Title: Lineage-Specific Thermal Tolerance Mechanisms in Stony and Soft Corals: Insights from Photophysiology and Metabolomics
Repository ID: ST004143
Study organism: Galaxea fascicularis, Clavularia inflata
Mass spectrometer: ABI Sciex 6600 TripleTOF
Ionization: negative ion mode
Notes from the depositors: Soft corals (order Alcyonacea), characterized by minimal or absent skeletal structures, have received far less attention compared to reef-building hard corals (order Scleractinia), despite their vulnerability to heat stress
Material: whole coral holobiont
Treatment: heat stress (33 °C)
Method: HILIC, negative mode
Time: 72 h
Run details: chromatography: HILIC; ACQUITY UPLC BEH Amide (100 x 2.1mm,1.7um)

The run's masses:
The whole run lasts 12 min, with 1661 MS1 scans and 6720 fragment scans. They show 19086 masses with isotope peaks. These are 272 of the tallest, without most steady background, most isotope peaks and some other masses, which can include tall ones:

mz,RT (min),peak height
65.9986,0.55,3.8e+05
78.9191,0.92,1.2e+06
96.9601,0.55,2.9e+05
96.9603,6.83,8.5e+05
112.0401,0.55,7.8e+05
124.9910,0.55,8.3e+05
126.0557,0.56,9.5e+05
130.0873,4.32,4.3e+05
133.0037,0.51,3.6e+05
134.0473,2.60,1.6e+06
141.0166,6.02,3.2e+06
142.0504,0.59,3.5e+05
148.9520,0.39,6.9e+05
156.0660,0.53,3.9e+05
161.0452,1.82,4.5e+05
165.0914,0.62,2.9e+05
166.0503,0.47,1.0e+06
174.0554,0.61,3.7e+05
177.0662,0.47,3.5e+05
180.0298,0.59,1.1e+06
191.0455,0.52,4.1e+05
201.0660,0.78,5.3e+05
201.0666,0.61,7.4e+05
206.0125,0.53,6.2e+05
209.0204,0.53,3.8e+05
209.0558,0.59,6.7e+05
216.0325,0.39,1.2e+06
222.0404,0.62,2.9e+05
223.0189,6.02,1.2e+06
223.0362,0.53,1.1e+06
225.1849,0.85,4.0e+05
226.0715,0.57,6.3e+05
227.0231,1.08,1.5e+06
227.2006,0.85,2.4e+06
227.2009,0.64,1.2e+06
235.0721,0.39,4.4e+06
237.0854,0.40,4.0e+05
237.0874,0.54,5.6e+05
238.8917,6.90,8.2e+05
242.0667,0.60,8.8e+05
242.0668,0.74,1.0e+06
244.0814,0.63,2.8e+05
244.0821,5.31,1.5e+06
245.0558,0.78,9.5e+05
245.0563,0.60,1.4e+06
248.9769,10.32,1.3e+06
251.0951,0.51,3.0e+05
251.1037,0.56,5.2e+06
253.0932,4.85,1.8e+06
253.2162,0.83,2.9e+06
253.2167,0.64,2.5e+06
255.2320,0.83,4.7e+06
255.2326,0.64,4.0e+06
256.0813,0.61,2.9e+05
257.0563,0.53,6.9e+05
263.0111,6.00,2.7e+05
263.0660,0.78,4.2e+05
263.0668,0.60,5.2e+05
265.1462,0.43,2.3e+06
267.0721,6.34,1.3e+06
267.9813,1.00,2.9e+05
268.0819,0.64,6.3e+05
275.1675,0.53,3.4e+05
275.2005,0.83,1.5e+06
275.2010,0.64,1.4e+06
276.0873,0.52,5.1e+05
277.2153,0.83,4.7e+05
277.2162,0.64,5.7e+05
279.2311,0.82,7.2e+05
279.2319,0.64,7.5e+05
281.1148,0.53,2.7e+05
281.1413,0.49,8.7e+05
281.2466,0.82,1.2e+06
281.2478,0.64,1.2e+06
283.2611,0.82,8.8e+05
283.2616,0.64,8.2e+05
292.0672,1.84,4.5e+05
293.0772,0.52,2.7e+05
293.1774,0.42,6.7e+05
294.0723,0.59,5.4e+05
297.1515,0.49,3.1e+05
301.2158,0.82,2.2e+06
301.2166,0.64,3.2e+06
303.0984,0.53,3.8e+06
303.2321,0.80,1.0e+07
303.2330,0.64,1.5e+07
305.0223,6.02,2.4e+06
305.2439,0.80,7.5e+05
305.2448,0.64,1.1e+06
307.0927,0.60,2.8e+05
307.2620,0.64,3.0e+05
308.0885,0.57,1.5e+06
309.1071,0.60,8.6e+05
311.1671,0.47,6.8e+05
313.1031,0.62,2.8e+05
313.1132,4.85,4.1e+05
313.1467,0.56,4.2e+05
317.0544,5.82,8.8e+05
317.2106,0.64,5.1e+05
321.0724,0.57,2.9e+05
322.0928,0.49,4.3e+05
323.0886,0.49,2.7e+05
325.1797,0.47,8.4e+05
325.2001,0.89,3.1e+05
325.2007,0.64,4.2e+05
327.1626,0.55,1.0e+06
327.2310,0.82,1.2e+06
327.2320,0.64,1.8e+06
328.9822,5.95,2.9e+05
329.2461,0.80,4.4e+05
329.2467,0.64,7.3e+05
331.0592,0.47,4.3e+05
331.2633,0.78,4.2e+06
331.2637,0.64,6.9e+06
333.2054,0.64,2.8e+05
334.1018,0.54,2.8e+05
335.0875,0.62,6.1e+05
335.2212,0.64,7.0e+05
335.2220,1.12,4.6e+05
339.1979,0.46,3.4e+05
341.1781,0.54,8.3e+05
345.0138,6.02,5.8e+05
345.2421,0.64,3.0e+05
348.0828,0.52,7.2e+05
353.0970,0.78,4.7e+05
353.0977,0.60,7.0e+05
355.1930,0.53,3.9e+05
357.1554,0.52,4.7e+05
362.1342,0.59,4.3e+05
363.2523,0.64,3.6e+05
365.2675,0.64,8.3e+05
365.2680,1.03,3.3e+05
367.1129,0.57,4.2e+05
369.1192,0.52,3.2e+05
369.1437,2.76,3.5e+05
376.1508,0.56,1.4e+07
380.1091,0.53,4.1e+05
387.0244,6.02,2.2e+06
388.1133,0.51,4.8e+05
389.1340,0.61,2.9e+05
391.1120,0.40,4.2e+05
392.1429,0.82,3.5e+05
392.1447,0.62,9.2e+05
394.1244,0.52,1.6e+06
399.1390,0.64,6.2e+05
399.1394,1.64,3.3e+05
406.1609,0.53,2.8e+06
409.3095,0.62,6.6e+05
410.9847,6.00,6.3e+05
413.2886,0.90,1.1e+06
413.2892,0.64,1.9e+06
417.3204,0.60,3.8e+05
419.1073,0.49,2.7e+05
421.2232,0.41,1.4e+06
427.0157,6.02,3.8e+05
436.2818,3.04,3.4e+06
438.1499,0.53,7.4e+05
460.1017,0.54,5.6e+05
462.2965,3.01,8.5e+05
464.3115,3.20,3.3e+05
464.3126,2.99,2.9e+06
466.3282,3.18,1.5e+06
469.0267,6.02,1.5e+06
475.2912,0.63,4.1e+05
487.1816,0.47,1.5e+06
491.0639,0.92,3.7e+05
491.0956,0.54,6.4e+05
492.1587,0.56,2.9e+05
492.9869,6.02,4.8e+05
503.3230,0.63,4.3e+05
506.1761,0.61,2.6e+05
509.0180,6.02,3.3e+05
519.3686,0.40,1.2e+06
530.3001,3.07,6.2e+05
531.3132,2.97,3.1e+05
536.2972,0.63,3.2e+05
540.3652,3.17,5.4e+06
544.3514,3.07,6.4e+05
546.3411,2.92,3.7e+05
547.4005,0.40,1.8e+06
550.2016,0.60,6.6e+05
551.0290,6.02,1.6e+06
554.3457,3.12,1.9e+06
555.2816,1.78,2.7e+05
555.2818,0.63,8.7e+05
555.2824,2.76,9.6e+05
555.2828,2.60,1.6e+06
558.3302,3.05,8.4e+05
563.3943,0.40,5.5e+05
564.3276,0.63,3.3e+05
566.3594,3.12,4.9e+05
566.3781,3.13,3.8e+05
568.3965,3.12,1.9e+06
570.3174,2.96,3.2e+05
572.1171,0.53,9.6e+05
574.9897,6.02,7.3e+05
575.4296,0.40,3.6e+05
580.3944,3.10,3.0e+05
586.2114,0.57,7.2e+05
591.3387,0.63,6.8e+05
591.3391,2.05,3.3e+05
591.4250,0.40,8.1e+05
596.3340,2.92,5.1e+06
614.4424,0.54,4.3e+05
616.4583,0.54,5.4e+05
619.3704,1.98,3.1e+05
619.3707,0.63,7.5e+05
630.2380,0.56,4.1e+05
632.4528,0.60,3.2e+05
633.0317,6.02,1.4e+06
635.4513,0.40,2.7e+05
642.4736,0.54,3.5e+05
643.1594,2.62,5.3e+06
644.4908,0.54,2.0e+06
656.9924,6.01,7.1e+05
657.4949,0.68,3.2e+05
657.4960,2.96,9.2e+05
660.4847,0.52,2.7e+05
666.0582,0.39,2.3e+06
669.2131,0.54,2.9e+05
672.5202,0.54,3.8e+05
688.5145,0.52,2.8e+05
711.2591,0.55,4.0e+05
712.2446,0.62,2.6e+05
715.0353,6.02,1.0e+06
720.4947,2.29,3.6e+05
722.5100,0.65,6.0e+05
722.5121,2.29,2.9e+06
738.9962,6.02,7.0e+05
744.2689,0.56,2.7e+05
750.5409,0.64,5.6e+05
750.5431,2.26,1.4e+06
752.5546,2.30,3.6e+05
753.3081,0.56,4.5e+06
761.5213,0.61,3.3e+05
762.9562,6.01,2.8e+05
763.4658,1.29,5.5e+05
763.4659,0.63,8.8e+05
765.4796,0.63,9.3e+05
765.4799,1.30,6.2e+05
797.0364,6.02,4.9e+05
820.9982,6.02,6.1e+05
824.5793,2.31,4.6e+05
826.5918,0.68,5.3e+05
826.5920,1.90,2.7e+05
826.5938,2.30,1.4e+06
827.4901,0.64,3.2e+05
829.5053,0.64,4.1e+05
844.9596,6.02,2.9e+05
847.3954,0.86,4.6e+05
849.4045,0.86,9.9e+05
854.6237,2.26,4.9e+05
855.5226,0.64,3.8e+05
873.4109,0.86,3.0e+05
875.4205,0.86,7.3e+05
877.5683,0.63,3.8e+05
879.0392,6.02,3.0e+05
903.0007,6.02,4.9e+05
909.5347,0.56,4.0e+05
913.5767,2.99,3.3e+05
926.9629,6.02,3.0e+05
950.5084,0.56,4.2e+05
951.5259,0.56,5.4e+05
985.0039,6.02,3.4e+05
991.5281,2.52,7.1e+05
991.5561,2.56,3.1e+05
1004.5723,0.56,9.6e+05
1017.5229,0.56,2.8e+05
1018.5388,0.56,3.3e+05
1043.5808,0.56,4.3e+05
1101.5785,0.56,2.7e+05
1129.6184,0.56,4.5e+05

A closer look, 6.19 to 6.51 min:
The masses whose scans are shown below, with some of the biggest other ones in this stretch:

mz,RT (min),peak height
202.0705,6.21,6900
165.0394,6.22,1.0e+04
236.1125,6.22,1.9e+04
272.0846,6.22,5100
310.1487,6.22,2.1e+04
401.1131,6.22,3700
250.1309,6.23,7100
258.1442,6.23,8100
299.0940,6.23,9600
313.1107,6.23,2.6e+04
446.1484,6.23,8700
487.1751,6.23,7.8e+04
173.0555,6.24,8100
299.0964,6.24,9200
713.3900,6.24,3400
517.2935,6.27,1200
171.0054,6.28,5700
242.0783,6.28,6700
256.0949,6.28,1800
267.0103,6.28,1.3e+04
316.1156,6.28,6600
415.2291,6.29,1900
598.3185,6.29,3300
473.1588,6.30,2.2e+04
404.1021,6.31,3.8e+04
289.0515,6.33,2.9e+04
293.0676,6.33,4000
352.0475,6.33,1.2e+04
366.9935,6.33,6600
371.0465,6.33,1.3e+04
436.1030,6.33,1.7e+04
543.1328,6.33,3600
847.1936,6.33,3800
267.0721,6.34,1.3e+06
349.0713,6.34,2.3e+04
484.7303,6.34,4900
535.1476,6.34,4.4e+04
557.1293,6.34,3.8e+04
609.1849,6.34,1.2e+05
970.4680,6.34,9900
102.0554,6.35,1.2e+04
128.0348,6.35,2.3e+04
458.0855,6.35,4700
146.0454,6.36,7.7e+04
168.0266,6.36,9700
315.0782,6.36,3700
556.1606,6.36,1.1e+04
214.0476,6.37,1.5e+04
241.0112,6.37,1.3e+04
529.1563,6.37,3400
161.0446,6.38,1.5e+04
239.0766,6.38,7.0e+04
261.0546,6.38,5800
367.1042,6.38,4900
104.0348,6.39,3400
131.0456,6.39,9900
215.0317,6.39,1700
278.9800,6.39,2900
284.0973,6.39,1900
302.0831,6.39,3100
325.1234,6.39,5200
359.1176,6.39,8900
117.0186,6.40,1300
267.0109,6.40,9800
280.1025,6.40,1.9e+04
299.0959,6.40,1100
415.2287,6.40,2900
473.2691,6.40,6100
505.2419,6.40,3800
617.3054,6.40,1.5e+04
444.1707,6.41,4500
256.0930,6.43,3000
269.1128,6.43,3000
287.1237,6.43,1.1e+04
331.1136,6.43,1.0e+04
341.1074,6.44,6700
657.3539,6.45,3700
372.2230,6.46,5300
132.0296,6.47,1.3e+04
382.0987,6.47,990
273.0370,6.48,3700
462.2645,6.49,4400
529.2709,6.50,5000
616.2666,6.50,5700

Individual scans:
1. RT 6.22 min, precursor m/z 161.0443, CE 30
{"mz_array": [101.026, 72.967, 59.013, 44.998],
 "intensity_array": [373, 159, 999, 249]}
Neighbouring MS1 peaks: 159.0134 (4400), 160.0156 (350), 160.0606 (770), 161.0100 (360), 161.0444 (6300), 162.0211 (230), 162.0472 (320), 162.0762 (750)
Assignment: Fragment formulas: 59.013 C2H3O2-, 44.998 CHO2-. Composition C6H9O5-; not identified further. Estimated probability 0.91.

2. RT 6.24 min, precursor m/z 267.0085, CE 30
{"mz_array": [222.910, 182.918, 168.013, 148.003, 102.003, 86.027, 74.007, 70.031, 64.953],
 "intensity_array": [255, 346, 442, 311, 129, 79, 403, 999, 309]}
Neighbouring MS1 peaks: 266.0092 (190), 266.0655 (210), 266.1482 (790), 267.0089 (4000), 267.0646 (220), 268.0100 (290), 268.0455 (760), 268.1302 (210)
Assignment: Assigned ions: 168.013 C7H6NO2S-, 102.003 C3H4NOS-, 74.007 C2H4NS-, 70.031 C3H4NO-, 64.953 HS2-. Ion C7H11N2O5S2-, likely [M-H]- of C7H12N2O5S2; structure open. Estimated probability 0.91. Class: Carboxylic acids and derivatives.
Possible structures for C7H12N2O5S2 [M-H]- (probability):
NC(CSSCC(NC=O)C(=O)O)C(=O)O (in silico) (0.17)
NC(CSSCC(N)(C=O)C(=O)O)C(=O)O (0.05)
NC(CSSC(C=O)C(N)C(=O)O)C(=O)O (0.04)
none of these (0.74)

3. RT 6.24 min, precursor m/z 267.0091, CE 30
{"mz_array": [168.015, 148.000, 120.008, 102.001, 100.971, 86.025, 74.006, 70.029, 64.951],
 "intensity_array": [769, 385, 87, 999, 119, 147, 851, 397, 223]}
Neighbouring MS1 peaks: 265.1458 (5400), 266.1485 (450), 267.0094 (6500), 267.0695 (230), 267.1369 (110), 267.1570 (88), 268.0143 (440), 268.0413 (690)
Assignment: Assigned product ions: 102.001 C3H4NOS-, 74.006 C2H4NS-. Ion C7H11N2O5S2-, likely [M-H]- of C7H12N2O5S2; structure open. Estimated probability 0.91. Class: Carboxylic acids and derivatives.
Possible structures for C7H12N2O5S2 [M-H]- (probability):
NC(CSSCC(NC=O)C(=O)O)C(=O)O (in silico) (0.14)
NC(CSSCC(N)(C=O)C(=O)O)C(=O)O (0.05)
NC(CSSC(C=O)C(N)C(=O)O)C(=O)O (0.04)
none of these (0.77)

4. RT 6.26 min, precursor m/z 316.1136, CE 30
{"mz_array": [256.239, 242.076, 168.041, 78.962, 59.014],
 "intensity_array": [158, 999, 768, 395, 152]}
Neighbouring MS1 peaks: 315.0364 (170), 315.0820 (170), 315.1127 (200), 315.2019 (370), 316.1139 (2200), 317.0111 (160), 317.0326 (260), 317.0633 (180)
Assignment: Composition C10H23NO8P-; not identified further. This scan alone may not settle the call. Some main peaks are unassigned, so the spectrum may be mixed.

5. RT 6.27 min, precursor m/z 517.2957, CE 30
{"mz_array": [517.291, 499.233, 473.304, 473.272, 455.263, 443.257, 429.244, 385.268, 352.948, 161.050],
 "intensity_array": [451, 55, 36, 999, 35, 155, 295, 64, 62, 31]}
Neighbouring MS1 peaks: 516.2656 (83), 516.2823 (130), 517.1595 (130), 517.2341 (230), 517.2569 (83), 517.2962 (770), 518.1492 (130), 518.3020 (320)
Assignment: Composition C22H41N6O8-; not identified further. Estimated probability 0.95. Class: Carboxylic acids and derivatives. This ion alone may not settle the call.

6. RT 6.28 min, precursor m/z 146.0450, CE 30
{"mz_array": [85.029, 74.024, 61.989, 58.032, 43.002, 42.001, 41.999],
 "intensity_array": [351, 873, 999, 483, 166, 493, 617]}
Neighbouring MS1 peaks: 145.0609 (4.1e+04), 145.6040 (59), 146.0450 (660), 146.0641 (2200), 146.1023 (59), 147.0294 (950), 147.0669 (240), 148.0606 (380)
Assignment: Peaks explained: 85.029 C4H5O2-, 74.024 C2H4NO2-, 41.999 CNO-. Composition C5H8NO4-; not identified further. Estimated probability 0.99.

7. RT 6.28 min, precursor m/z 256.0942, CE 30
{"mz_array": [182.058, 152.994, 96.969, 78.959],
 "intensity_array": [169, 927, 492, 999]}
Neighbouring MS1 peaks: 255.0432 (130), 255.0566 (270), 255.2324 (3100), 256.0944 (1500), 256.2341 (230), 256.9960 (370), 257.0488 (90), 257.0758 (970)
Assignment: Assigned ions: 182.058 C5H13NO4P-, 96.969 H2O4P-, 78.959 O3P-. Composition C8H19NO6P-; not identified further. Estimated probability 1.00.

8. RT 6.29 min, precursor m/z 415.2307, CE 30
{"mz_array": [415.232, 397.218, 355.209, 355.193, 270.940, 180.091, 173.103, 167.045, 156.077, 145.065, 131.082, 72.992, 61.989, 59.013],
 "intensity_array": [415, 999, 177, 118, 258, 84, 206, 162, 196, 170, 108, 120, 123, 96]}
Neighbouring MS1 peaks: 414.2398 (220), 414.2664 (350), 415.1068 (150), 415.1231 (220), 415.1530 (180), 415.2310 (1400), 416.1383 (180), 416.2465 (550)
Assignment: Precursor loses C2H4O2 to 355.209. Composition C17H31N6O6-; not identified further. Estimated probability 0.96. Class: Polypeptides. This scan alone may not settle the call.

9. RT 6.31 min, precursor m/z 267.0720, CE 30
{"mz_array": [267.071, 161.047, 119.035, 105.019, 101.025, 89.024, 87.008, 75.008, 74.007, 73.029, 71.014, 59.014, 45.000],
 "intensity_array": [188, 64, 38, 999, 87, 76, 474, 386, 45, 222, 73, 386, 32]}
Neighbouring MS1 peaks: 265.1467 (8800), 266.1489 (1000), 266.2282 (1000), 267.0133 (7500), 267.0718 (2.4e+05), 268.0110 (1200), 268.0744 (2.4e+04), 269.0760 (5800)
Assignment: Fragment formulas: 105.019 C3H5O4-, 87.008 C3H3O3-. Ion C9H15O9-, likely [M-H]- of C9H16O9; structure open. Estimated probability 0.99.

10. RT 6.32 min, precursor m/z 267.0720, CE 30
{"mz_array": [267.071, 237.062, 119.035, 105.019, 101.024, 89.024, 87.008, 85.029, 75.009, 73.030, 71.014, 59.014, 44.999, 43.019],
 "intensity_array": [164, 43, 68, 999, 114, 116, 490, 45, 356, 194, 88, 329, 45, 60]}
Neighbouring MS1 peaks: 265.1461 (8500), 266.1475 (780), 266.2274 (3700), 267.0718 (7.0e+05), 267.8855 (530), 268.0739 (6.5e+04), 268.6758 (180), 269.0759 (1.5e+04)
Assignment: Ion C9H15O9-, likely [M-H]- of C9H16O9; structure open. Estimated probability 0.99.

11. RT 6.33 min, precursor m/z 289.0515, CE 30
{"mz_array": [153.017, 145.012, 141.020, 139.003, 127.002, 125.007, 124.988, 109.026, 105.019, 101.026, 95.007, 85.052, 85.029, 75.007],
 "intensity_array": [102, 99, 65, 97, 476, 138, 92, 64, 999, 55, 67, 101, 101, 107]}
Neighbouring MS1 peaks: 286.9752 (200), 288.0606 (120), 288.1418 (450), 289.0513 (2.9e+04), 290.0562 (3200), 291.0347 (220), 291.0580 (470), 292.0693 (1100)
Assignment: Precursor loses C6H10O5 to 127.002. Ion C9H14NaO9-, likely [M+Na-2H]- of C9H16O9; structure open. This ion alone may not settle the call. Estimated probability 0.81.

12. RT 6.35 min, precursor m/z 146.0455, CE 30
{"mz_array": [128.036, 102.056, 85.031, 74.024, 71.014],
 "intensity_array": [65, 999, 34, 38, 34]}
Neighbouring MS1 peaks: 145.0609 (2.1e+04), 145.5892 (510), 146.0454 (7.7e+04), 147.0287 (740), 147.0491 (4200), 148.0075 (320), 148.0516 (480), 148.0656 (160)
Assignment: Fragment formulas: 128.036 C5H6NO3-, 102.056 C4H8NO2-. glutamic acid, NC(CCC(=O)O)C(=O)O; C5H9NO4, [M-H]-. No standard was run. Estimated probability 0.93. Class: Carboxylic acids and derivatives.
Possible structures for C5H9NO4 [M-H]- (probability):
glutamic acid, NC(CCC(=O)O)C(=O)O (0.93)
none of these (0.07)

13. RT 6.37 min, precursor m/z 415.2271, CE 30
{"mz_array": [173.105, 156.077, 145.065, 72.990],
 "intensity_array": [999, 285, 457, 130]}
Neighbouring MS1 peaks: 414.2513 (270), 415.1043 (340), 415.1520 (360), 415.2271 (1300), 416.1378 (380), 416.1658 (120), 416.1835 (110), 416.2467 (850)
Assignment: Ion C17H31N6O6-, likely [M-H]- of C17H32N6O6; structure open. Estimated probability 0.89. Class: Polypeptides. This scan alone may not settle the call.

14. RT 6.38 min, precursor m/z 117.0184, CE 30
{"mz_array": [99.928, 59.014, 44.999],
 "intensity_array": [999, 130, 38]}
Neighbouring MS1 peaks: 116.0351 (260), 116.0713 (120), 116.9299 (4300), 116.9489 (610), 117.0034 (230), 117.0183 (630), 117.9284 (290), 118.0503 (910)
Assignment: Composition C4H5O4-; not identified further. Some main peaks are unassigned, so the spectrum may be mixed. The spectrum may be mixed.

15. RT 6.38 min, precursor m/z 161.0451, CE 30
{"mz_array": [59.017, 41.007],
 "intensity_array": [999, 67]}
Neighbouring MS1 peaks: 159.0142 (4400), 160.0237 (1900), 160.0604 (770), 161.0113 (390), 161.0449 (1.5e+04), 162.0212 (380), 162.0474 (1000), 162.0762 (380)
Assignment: Composition C6H9O5-; not identified further. This scan alone may not settle the call. Some main peaks are unassigned, so the spectrum may be mixed.

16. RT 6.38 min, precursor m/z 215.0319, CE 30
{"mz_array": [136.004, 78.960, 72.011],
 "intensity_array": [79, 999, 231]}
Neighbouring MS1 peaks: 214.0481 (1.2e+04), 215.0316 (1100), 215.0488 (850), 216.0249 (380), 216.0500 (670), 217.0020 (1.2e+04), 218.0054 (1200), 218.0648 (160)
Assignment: Tentative composition C5H12O7P-. Estimated probability 0.64.
Possible structures for C5H13O7P [M-H]- (probability):
2-C-Methylerythritol 4-phosphate, CC(O)(CO)C(O)COP(=O)(O)O (0.35)
none of these (0.65)

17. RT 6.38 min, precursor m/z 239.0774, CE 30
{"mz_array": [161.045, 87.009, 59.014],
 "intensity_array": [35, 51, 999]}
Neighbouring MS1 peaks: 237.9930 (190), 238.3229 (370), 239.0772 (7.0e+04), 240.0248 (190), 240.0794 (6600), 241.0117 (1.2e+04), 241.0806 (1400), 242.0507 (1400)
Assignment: Assigned product ions: 87.009 C3H3O3-, 59.014 C2H3O2-. Composition C8H15O8-; not identified further. Estimated probability 1.00. Class: Organooxygen compounds.
Possible structures for C6H12O6 [M+CH3COO]- (probability):
myo-Inositol, OC1C(O)C(O)C(O)C(O)C1O (0.30)
none of these (0.70)

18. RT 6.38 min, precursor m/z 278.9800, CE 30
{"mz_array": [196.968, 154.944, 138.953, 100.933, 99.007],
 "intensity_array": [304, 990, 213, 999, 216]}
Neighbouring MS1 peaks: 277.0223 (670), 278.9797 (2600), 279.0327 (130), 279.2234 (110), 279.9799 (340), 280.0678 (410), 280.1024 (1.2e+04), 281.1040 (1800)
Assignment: Reads as inorganic or metal-containing ion. This scan alone may not settle the call. Estimated probability 0.78.

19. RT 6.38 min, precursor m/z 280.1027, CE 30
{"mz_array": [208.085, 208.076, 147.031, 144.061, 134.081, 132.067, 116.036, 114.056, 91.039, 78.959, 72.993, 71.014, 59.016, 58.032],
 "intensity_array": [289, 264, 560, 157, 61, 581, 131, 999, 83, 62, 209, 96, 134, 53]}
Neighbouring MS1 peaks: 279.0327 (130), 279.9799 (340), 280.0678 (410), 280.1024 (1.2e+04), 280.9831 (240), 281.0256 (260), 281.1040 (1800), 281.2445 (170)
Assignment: Fragment formulas: 147.031 C5H7O5-, 132.067 C5H10NO3-, 114.056 C5H8NO2-. Composition C10H18NO8-; not identified further. Estimated probability 0.97.

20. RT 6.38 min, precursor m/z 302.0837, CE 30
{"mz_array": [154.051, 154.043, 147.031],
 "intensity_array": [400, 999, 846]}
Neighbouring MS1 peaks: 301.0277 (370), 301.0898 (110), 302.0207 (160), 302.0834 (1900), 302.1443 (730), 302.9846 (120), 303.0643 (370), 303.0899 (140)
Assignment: Composition C10H17NNaO8-; not identified further. This ion alone may not settle the call. Estimated probability 0.94.

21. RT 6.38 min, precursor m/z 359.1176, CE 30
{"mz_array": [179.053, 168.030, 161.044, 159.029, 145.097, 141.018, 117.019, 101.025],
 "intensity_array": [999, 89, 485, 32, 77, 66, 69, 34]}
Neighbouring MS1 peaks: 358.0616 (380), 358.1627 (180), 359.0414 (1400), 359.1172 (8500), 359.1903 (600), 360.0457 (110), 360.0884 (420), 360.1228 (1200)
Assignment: Comes out with scan 17, and the two masses fit one molecule, C6H12O6, as [M+CH3COO]- there and [2M-H]- here. So this ion is probably C12H23O12-.

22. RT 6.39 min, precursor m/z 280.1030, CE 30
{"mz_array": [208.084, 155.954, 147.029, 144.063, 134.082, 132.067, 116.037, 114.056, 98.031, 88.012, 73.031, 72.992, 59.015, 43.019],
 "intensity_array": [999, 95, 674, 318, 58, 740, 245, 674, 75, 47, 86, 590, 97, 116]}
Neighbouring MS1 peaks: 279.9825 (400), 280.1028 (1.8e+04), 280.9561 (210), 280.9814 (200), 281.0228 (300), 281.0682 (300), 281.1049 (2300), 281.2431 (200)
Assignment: Assigned ions: 208.084 C7H14NO6-, 132.067 C5H10NO3-. Composition C10H18NO8-; not identified further. Estimated probability 0.97.

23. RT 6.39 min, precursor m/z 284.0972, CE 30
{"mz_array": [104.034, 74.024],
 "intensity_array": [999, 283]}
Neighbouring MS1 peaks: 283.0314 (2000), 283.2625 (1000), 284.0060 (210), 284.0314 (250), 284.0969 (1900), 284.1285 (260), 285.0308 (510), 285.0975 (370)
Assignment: Precursor loses C6H12O6 to 104.034. Fragments: 104.034 C3H6NO3-, 74.024 C2H4NO2-. Ion C9H18NO9-, likely [M-H]- of C9H19NO9; structure open. Estimated probability 0.84. Class: Carboxylic acids and derivatives.
Possible structures (probability):
NC(CO)C(=O)OC(O)C(O)C(O)C(O)C(O)CO as [M-H]- (in silico) (0.16)
NC(CO)C(=O)OCC(O)C(O)C(O)CO as [M+HCOO]- (0.07)
none of these (0.77)

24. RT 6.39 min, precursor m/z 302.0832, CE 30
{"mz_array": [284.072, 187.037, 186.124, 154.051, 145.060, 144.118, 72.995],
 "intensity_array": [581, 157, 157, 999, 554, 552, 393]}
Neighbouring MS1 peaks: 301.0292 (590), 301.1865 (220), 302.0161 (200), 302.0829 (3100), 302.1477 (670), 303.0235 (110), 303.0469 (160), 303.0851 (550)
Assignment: Precursor loses H2O to 284.072. Ion C10H17NNaO8-, likely [M+Na-2H]- of C10H19NO8; structure open. This ion alone may not settle the call. Estimated probability 0.80.

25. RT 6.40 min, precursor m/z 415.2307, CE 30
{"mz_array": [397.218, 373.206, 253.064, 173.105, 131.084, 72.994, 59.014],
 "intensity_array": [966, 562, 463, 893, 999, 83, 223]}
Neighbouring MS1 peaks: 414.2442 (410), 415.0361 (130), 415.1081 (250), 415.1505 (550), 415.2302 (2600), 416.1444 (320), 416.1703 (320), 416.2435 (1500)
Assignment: Ion C17H31N6O6-, likely [M-H]- of C17H32N6O6; structure open. Estimated probability 0.93. Class: Polypeptides. This scan alone may not settle the call.

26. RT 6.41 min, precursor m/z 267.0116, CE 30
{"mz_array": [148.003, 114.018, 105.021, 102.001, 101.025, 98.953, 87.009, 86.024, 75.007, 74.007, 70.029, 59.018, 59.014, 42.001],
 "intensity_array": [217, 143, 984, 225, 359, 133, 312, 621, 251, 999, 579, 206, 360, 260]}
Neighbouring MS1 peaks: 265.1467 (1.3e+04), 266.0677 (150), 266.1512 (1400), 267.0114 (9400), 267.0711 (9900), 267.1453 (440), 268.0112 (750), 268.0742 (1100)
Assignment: Peaks explained: 105.021 C3H5O4-, 74.007 C2H4NS-. Ion C7H11N2O5S2-, likely [M-H]- of C7H12N2O5S2; structure open. Estimated probability 0.97. Class: Carboxylic acids and derivatives.
Possible structures for C7H12N2O5S2 [M-H]- (probability):
NC(CSSCC(NC=O)C(=O)O)C(=O)O (in silico) (0.09)
NC(CSSCC(N)(C=O)C(=O)O)C(=O)O (0.04)
none of these (0.87)

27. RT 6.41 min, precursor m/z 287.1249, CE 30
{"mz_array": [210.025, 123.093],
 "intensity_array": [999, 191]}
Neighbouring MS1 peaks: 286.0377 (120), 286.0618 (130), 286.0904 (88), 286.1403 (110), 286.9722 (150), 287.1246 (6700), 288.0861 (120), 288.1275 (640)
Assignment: Tentative composition C12H19N2O6-. This ion alone may not settle the call. Some main peaks are unassigned, so the spectrum may be mixed.

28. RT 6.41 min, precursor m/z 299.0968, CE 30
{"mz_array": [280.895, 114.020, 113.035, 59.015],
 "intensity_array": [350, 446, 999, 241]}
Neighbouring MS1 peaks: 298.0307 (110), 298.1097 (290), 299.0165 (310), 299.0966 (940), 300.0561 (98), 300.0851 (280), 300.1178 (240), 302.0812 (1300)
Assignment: Composition C10H19O10-; not identified further. This ion alone may not settle the call. Some main peaks are unassigned, so the spectrum may be mixed.

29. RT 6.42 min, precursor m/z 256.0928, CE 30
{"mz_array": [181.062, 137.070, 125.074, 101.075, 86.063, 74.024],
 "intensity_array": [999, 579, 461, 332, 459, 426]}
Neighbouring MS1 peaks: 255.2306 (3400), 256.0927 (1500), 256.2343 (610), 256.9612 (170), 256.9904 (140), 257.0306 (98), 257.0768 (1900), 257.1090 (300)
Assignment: Precursor loses C2H5NO2 to 181.062. Ion C8H19NO6P-, likely [M-H]- of C8H20NO6P; structure open. This scan alone may not settle the call. Estimated probability 0.83.
Possible structures for C8H20NO6P [M-H]- (probability):
Glycero-3-phosphocholine, C[N+](C)(C)CCOP(=O)([O-])OCC(O)CO (0.28)
none of these (0.72)

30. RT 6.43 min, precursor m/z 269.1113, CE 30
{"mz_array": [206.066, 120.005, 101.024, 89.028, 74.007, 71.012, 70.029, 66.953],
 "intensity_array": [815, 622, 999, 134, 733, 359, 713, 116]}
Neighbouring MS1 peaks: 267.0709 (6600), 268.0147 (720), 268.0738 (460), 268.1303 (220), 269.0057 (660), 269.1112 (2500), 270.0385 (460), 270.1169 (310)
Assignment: Ion C12H17N2O5-, likely [M-H]- of C12H18N2O5; structure open. This scan alone may not settle the call. Estimated probability 0.74.
Possible structures for C12H18N2O5 [M-H]- (probability):
Bacilysin, CC(N)C(=O)NC(CC1CCC(=O)C2OC12)C(=O)O (0.12)
none of these (0.88)

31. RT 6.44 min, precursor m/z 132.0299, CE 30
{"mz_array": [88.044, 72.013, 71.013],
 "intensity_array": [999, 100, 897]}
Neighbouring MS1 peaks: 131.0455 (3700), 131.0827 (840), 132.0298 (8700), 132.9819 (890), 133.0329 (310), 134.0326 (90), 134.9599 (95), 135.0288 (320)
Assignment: Composition C4H6NO4-; not identified further. This scan alone may not settle the call.

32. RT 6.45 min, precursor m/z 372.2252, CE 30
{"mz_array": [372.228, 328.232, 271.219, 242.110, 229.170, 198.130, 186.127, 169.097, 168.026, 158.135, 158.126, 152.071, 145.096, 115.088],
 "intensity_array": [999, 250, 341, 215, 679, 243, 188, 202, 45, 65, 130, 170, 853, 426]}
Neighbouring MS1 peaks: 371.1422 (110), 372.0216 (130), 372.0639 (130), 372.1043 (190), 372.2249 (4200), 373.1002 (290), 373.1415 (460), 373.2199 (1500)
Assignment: Assigned product ions: 328.232 C15H30N5O3-, 229.170 C15H21N2-, 198.130 C14H16N-, 186.127 C13H16N-, 169.097 C8H13N2O2-, 115.088 C5H11N2O-. Ion C16H30N5O5-, likely [M-H]- of C16H31N5O5; structure open. Estimated probability 0.96. Class: Polypeptides.
Possible structures for C16H31N5O5 [M-H]- (probability):
CC(NC(=O)C(N)C(C)C)C(=O)NCC(=O)NC(CCCCN)C(=O)O (in silico) (0.15)
none of these (0.85)

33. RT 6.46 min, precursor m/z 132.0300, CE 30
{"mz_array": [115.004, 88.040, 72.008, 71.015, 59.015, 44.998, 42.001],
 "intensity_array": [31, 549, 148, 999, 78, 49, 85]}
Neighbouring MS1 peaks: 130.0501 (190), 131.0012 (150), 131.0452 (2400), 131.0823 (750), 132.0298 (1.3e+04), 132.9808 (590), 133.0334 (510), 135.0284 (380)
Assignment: Precursor loses CO2 to 88.040, C2H4O2 to 72.008. Composition C4H6NO4-; not identified further. This scan alone may not settle the call. Estimated probability 0.97.

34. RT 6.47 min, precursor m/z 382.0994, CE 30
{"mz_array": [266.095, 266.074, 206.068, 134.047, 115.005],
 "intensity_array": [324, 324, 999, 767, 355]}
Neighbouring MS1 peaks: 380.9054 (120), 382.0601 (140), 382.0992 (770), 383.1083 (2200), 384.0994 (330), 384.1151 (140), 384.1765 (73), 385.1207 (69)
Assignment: Assigned ions: 266.074 C6H12N5O7-, 115.005 C4H3O4-. Composition C14H16N5O8-; not identified further. Estimated probability 0.97.

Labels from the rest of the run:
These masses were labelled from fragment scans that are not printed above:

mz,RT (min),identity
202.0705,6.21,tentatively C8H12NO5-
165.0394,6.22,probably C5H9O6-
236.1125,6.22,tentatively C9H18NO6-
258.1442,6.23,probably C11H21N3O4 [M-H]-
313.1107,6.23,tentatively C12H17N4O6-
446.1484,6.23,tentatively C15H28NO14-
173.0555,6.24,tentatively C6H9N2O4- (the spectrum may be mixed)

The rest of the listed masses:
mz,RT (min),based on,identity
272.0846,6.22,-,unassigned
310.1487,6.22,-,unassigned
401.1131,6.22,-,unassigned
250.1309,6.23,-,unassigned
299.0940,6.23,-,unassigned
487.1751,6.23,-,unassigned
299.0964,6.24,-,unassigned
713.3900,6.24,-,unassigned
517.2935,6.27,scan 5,probably C22H41N6O8-
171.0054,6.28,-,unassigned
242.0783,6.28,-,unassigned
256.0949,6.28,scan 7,C8H19NO6P-
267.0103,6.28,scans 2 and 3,probably C7H12N2O5S2 [M-H]-
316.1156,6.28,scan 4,probably C10H23NO8P- (the spectrum may be mixed)
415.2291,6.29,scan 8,probably C17H31N6O6-
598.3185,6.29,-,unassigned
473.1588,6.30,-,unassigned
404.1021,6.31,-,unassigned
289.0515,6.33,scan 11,probably C9H16O9 [M+Na-2H]-
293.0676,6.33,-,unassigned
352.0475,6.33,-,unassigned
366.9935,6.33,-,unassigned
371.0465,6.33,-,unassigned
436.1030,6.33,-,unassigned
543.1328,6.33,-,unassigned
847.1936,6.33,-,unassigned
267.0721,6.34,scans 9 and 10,probably C9H16O9 [M-H]-
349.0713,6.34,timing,probably [M-H+CH3COONa]- of the molecule that gives 289.0515 (C9H16O9)
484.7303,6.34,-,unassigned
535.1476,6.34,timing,probably [2M-H]- of the molecule that gives 267.0721 (C9H16O9)
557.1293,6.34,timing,probably [2M+Na-2H]- of the molecule that gives 267.0721 (C9H16O9)
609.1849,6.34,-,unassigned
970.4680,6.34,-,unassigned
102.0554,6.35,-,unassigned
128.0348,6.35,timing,probably [M-H-H2O]- of the molecule that gives 146.0454 (glutamic acid)
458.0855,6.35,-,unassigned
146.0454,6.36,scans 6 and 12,"glutamic acid, C5H9NO4 [M-H]-"
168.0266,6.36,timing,probably [M+Na-2H]- of the molecule that gives 146.0454 (glutamic acid)
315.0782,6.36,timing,probably [2M+Na-2H]- of the molecule that gives 146.0454 (glutamic acid)
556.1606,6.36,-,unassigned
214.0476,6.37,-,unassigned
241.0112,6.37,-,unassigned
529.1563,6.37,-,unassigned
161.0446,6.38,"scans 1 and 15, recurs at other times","C6H9O5- (perhaps background, or a peak's tail)"
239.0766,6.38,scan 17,"C8H15O8-, which with 359.1176 fits [M+CH3COO]- of C6H12O6"
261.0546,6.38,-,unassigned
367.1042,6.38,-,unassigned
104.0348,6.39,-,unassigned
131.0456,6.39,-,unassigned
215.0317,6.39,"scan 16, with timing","tentatively C5H12O7P-, though it may just be [M+Cl]- of the molecule that gives 239.0766 (C6H12O6)"
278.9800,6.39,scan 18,probably an inorganic or metal-containing ion
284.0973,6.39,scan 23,probably C9H19NO9 [M-H]-
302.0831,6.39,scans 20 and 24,probably C10H19NO8 [M+Na-2H]-
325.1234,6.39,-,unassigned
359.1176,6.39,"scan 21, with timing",probably [2M-H]- of the molecule that gives 239.0766 (C6H12O6)
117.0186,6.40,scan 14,probably C4H5O4- (the spectrum may be mixed)
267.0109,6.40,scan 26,probably C7H12N2O5S2 [M-H]-
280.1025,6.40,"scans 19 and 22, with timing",probably [M-H]- of the molecule that gives 302.0831 (C10H19NO8)
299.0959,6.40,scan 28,probably C10H19O10- (the spectrum may be mixed)
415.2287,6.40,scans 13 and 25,probably C17H32N6O6 [M-H]-
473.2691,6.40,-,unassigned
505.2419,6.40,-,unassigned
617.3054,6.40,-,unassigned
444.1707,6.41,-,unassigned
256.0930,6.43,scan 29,probably C8H20NO6P [M-H]-
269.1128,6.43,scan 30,probably C12H18N2O5 [M-H]-
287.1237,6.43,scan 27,tentatively C12H19N2O6- (the spectrum may be mixed)
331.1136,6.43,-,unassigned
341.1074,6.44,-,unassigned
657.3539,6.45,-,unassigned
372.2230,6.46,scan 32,probably C16H31N5O5 [M-H]-
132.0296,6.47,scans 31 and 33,probably C4H6NO4-
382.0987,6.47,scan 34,C14H16N5O8-
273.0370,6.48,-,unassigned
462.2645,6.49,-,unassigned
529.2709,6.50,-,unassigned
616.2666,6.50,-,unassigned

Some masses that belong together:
- At 6.33 min, 2 masses probably come from one molecule, C9H16O9: 289.0515 [M+Na-2H]- and 349.0713 [M-H+CH3COONa]-.
- At 6.34 min, 3 masses probably come from one molecule, C9H16O9: 267.0721 [M-H]-, 535.1476 [2M-H]- and 557.1293 [2M+Na-2H]-.
- At 6.36 min, 4 masses probably come from one molecule, glutamic acid (C5H9NO4): 146.0454 [M-H]-, 168.0266 [M+Na-2H]-, 128.0348 [M-H-H2O]- and 315.0782 [2M+Na-2H]-.
- At 6.38 min, 2 masses probably come from one molecule, C6H12O6: 239.0766 [M+CH3COO]- and 359.1176 [2M-H]-.
- At 6.39 min, 2 masses probably come from one molecule, C10H19NO8: 302.0831 [M+Na-2H]- and 280.1025 [M-H]-.